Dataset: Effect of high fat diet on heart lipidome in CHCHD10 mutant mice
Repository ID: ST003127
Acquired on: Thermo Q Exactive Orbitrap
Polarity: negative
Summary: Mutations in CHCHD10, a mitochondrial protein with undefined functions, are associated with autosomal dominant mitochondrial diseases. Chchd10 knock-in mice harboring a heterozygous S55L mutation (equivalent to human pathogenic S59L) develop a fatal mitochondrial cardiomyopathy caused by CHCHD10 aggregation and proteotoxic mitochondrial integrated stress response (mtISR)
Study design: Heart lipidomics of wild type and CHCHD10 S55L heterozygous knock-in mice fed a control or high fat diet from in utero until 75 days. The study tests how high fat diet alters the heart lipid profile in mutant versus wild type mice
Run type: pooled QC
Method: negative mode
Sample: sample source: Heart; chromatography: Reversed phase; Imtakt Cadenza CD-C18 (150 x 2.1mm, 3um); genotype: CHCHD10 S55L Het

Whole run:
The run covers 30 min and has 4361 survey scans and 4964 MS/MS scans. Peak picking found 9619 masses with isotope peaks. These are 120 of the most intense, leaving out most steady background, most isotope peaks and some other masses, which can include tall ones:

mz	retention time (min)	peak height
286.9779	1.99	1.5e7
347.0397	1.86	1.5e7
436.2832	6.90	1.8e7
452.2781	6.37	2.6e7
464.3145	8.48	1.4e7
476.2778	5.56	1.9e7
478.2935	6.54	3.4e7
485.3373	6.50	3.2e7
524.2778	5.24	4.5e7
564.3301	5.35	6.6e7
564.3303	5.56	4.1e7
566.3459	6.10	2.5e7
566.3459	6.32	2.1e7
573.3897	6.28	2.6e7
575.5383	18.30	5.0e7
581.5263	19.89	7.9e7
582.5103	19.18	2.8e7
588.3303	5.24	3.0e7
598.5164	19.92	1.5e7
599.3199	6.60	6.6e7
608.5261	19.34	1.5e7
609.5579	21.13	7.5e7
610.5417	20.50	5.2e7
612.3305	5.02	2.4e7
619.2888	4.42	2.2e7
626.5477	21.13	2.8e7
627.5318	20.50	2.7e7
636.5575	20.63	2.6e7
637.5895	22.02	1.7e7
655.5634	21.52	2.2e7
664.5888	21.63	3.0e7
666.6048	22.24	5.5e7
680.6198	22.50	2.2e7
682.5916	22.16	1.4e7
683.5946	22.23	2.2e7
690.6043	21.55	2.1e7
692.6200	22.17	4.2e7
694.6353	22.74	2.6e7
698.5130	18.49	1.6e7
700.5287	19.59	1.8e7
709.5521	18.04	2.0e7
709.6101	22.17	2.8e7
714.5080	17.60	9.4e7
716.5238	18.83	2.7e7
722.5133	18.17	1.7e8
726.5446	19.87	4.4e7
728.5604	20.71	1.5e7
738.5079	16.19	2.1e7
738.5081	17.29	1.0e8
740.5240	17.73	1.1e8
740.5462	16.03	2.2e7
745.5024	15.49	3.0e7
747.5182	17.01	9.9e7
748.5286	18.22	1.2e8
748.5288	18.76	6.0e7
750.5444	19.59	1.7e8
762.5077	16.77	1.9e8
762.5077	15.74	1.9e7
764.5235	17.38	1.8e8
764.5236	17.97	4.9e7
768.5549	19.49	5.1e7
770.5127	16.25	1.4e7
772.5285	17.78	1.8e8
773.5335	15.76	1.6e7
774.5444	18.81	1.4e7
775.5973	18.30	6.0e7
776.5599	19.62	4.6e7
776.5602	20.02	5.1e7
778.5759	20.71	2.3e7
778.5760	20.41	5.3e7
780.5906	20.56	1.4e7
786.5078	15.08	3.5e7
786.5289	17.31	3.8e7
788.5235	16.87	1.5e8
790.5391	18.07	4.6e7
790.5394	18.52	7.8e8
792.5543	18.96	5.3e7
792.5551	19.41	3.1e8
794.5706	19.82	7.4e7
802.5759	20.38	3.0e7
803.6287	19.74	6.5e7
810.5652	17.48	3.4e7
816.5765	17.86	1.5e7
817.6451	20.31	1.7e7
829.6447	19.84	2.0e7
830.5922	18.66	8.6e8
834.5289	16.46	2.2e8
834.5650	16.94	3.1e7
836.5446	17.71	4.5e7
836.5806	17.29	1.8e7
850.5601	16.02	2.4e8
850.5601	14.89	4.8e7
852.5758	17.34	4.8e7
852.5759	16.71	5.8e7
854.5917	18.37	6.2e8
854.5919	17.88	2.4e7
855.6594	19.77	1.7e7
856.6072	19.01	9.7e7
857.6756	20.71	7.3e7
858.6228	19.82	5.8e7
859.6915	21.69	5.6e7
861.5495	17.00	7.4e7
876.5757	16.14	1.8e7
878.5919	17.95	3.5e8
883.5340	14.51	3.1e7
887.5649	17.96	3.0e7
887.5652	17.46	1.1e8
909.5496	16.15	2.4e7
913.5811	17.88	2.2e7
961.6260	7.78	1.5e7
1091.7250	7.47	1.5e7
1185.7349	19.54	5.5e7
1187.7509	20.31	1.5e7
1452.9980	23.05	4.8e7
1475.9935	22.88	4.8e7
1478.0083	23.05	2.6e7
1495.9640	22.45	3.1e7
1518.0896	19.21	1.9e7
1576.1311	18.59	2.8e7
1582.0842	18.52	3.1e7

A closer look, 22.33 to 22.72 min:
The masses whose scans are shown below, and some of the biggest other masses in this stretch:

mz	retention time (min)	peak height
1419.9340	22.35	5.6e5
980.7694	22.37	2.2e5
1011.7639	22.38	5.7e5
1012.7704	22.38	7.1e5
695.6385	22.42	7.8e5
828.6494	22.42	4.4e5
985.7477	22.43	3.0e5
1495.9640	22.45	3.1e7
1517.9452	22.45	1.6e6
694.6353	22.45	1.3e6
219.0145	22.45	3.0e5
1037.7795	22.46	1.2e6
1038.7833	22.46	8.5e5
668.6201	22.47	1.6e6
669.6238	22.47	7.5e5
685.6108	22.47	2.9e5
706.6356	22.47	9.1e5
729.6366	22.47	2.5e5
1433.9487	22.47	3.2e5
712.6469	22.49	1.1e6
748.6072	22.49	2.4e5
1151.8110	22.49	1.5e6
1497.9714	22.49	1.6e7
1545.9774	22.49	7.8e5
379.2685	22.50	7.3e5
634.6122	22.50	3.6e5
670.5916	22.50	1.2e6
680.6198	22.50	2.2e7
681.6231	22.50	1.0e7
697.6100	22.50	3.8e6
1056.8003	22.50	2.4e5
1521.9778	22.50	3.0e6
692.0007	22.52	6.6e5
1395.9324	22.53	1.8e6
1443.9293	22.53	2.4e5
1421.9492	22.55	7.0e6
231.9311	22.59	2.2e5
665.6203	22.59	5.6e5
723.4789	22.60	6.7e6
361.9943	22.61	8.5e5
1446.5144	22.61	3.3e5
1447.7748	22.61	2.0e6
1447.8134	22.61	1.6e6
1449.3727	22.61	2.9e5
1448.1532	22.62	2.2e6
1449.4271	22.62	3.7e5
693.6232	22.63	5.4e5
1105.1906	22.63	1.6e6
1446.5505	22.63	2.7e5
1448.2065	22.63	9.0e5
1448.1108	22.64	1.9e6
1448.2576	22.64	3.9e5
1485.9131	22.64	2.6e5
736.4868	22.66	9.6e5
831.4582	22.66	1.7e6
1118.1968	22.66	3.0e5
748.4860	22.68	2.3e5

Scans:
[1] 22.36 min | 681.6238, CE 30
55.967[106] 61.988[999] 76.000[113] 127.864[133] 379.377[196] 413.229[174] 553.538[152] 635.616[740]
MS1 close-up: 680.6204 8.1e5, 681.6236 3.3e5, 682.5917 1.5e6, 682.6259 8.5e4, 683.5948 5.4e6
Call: Composition C42H82NO5-; not identified further. The selected precursor is its M+1 isotope peak.

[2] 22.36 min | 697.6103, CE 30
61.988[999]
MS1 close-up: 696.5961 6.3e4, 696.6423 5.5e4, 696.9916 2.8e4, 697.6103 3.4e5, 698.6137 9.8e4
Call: Candidate ion formulas, none certain: C41H81N2O6-, score 0.67.

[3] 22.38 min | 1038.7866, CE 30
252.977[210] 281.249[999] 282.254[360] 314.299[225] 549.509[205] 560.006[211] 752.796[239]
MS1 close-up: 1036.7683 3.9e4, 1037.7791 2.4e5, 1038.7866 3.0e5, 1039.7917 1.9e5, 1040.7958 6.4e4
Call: Tentative composition C60H110O11P-. The selected precursor is its M+1 isotope peak.

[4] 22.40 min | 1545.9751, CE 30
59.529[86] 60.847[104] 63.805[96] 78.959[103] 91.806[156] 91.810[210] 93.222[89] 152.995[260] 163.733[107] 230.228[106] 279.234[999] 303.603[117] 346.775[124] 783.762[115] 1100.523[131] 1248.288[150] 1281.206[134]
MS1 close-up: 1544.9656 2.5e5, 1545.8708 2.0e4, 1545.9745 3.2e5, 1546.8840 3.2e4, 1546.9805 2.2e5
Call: Tentative composition C89H141O17P2-. The selected precursor is its M+2 isotope peak.

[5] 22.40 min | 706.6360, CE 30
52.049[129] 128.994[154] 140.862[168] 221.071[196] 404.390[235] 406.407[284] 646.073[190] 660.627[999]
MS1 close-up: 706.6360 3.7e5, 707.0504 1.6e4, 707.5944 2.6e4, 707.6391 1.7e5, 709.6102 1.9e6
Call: Composition C44H84NO5-; not identified further.

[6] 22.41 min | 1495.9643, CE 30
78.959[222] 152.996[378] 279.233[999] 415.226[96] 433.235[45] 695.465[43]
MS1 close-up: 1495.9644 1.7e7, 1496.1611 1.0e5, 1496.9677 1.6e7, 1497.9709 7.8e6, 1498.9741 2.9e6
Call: Likely formula C85H142O17P2 ([M-H]-, ion C85H141O17P2-). Class: Glycerophospholipids.
Assigned peaks: 433.235 C21H38O7P-; 415.226 C21H36O6P-; 279.233 C18H31O2-; 152.996 C3H6O5P-; 78.959 O3P-

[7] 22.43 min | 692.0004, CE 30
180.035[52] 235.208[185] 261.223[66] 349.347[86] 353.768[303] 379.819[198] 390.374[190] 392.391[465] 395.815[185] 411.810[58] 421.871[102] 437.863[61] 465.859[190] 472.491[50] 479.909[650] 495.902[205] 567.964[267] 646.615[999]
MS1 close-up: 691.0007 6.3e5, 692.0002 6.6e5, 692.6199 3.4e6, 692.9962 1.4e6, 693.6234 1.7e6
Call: Reads as inorganic or metal-containing ion. The spectrum may be mixed.

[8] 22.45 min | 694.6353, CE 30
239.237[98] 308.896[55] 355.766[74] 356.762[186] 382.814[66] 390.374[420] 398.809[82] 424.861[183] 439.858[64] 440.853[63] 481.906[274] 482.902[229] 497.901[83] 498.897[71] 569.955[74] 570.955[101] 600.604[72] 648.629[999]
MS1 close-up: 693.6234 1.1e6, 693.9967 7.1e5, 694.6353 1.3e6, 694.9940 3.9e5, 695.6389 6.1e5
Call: Composition C43H84NO5-; not identified further. Class: Sphingolipids.
Assigned peaks: 648.629 C42H82NO3-; 390.374 C26H48NO-; 239.237 C16H31O-

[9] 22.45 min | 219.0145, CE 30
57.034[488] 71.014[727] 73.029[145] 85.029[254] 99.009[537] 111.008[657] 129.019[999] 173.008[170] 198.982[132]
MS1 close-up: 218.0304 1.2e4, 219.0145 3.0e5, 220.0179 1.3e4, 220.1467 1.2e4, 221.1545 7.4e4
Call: Composition C7H7O8-; not identified further.
Assigned peaks: 173.008 C6H5O6-; 129.019 C5H5O4-; 111.008 C5H3O3-; 99.009 C4H3O3-; 85.029 C4H5O2-; 73.029 C3H5O2-; 71.014 C3H3O2-; 57.034 C3H5O-

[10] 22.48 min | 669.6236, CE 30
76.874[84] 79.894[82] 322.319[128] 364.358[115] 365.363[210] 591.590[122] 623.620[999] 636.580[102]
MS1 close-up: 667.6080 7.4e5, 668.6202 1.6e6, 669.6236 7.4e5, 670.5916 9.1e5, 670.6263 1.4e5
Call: Composition C41H82NO5-; not identified further. The selected precursor is its M+1 isotope peak.

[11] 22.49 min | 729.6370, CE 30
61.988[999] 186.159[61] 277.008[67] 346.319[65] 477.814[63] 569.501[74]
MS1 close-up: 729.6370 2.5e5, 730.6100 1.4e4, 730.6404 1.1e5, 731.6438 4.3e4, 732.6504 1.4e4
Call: Candidate ion formulas, none certain: C42H85N2O7-, score 0.21.

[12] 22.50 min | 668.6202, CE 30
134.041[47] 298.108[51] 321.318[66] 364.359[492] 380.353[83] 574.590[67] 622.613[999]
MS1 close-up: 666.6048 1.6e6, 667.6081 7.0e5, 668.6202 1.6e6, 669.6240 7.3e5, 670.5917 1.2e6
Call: Composition C41H82NO5-; not identified further. Class: Sphingolipids.
Assigned peaks: 622.613 C40H80NO3-; 380.353 C24H46NO2-; 364.359 C24H46NO-

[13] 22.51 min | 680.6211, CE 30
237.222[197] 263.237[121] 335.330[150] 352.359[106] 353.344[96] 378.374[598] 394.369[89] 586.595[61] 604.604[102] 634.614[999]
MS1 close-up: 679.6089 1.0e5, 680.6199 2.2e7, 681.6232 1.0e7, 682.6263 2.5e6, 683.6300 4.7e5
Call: Composition C42H82NO5-; not identified further. Class: Sphingolipids.
Assigned peaks: 634.614 C41H80NO3-; 604.604 C40H78NO2-; 586.595 C40H76NO-; 394.369 C25H48NO2-; 378.374 C25H48NO-; 352.359 C23H46NO-; 237.222 C16H29O-

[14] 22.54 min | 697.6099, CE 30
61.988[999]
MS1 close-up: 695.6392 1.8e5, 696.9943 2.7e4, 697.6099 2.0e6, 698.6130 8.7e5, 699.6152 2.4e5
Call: Elutes with scan 13, and the two masses fit one molecule, C41H81NO3, as [M+HCOO]- there and [M+NO3]- here. So this ion is probably C41H81N2O6-.

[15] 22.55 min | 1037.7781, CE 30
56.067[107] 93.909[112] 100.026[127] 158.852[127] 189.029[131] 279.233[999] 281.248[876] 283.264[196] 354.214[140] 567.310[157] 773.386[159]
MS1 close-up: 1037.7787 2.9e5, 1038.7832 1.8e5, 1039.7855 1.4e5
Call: Tentative composition C60H110O11P-. A better scan would help confirm this.
Structure candidates for C60H111O11P [M-H]-, most likely first: CCCCCCCCC=CCCCCCCCC(=O)OCC(O)COP(=O)(O)OCC(COC(=O)CCCCCCCC=CCCCCCCCC)OC(=O)CCCCCCCC=CCCCCCCCC 27%; none of these 73%
Assigned peaks: 283.264 C18H35O2-; 281.248 C18H33O2-; 279.233 C18H31O2-

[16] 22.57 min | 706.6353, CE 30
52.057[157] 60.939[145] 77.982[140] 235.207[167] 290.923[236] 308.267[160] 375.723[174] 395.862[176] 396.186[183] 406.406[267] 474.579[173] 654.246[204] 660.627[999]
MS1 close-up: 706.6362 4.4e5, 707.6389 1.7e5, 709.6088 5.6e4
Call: Composition C44H84NO5-; not identified further.

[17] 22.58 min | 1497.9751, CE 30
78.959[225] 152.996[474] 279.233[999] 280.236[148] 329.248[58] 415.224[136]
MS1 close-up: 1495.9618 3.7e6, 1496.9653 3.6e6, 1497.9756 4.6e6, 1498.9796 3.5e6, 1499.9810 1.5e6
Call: Tentative composition C85H141O17P2-. Class: Glycerophospholipids. The selected precursor is its M+2 isotope peak.

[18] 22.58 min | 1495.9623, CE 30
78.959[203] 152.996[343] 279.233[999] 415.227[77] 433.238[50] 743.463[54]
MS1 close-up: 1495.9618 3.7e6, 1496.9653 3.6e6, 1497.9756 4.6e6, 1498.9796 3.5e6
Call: Tentative composition C85H141O17P2-. Class: Glycerophospholipids.
Assigned peaks: 433.238 C28H33O4-; 415.227 C28H31O3-; 279.233 C18H31O2-; 152.996 C3H6O5P-; 78.959 O3P-

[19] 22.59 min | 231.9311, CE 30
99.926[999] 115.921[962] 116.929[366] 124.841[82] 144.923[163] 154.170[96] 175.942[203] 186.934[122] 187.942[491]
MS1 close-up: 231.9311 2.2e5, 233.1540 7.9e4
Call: Reads as inorganic or metal-containing ion.

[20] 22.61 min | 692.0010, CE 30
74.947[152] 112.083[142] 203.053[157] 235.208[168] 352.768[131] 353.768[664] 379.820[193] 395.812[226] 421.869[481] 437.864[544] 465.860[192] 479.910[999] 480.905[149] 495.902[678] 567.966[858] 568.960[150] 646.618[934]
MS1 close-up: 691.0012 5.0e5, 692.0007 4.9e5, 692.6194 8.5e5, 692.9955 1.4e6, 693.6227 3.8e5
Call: Reads as inorganic or metal-containing ion. The spectrum may be mixed.

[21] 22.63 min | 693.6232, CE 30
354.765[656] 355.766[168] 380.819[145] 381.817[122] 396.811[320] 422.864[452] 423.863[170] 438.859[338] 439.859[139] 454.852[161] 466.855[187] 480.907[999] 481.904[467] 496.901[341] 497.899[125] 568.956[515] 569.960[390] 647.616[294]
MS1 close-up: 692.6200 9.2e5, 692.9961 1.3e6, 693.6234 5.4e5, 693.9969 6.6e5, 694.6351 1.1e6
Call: Composition C43H82NO5-; not identified further. The selected precursor is its M+1 isotope peak. The spectrum may be mixed.

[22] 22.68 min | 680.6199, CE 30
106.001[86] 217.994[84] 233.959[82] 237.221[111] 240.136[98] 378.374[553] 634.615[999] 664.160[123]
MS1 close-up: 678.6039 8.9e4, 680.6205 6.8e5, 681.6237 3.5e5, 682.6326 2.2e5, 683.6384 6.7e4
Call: Composition C42H82NO5-; not identified further. Class: Sphingolipids.
Assigned peaks: 634.615 C41H80NO3-; 378.374 C25H48NO-

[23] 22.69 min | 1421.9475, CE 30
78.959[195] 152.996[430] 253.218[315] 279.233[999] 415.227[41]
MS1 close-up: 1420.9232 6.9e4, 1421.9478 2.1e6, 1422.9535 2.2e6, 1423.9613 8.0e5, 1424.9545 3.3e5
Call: Likely formula C79H140O17P2 ([M-H]-, ion C79H139O17P2-). Class: Glycerophospholipids.
Assigned peaks: 279.233 C18H31O2-; 253.218 C16H29O2-; 152.996 C3H6O5P-; 78.959 O3P-

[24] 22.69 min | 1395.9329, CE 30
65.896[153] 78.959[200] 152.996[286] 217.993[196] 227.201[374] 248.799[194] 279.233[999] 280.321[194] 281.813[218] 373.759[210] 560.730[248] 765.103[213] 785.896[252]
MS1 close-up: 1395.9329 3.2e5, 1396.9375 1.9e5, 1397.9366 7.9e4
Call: Tentative composition C77H137O17P2-.
Assigned peaks: 279.233 C18H31O2-; 227.201 C14H27O2-; 152.996 C3H6O5P-; 78.959 O3P-

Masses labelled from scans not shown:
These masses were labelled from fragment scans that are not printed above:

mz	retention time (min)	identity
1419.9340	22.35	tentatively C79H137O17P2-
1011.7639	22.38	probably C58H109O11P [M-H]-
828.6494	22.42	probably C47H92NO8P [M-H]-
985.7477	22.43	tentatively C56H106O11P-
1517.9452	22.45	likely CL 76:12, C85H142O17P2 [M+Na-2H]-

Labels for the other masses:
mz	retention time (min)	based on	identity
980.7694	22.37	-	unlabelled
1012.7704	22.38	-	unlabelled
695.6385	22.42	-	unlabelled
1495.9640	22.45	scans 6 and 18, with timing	probably [M-H]- of the molecule that gives 1517.9452 (likely CL 76:12)
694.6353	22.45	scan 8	C43H84NO5-
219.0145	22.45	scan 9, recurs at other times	C7H7O8- (perhaps background, or a peak's tail)
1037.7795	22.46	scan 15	tentatively C60H110O11P-
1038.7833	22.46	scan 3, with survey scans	probably an isotope peak of 1037.7795
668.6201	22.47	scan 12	C41H82NO5-
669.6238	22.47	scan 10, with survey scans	probably an isotope peak of 668.6201
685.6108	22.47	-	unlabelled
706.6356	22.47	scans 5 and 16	probably C44H84NO5-
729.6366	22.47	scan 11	unlabelled
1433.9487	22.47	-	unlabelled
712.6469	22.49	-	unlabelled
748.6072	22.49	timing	probably [M+HCOO+HCOONa]- of the molecule that gives 680.6198 (C41H81NO3)
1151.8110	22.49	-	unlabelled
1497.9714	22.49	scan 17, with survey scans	probably an isotope peak of 1495.9640
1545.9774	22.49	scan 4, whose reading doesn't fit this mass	unlabelled
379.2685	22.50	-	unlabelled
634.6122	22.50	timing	probably [M-H]- of the molecule that gives 680.6198 (C41H81NO3)
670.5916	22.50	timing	probably [M+Cl]- of the molecule that gives 680.6198 (C41H81NO3)
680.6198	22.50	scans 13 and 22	C42H82NO5-, which with 634.6122, 670.5916, 697.6100 and 748.6072 fits [M+HCOO]- of C41H81NO3
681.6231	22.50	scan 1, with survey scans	probably an isotope peak of 680.6198
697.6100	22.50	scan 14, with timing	probably [M+NO3]- of the molecule that gives 680.6198 (C41H81NO3)
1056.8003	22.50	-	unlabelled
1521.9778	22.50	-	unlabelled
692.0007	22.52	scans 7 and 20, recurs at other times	probably an inorganic or metal-containing ion (perhaps background, or a peak's tail)
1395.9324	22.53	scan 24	tentatively C77H137O17P2-
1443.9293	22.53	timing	probably [M+Na-2H]- of the molecule that gives 1421.9492 (C79H140O17P2)
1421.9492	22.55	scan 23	probably C79H140O17P2 [M-H]-
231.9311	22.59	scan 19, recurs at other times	probably an inorganic or metal-containing ion (perhaps background, or a peak's tail)
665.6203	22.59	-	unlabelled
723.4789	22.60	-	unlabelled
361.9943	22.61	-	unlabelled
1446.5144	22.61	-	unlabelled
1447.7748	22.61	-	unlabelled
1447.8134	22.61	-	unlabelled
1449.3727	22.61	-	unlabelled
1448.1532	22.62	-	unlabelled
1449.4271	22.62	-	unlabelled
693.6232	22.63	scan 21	perhaps an isotope peak of C43H82NO5-
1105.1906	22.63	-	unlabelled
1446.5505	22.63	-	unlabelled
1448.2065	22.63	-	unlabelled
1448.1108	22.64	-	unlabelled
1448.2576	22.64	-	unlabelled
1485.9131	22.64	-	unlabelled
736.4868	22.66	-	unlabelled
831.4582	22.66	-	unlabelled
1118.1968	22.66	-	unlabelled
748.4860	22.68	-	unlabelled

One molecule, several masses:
- At 22.45 min, 2 masses probably come from one molecule, likely CL 76:12 (C85H142O17P2): 1517.9452 [M+Na-2H]- and 1495.9640 [M-H]-.
- At 22.50 min, 5 masses probably come from one molecule, C41H81NO3: 680.6198 [M+HCOO]-, 634.6122 [M-H]-, 670.5916 [M+Cl]-, 697.6100 [M+NO3]- and 748.6072 [M+HCOO+HCOONa]-.
- At 22.55 min, 2 masses probably come from one molecule, C79H140O17P2: 1421.9492 [M-H]- and 1443.9293 [M+Na-2H]-.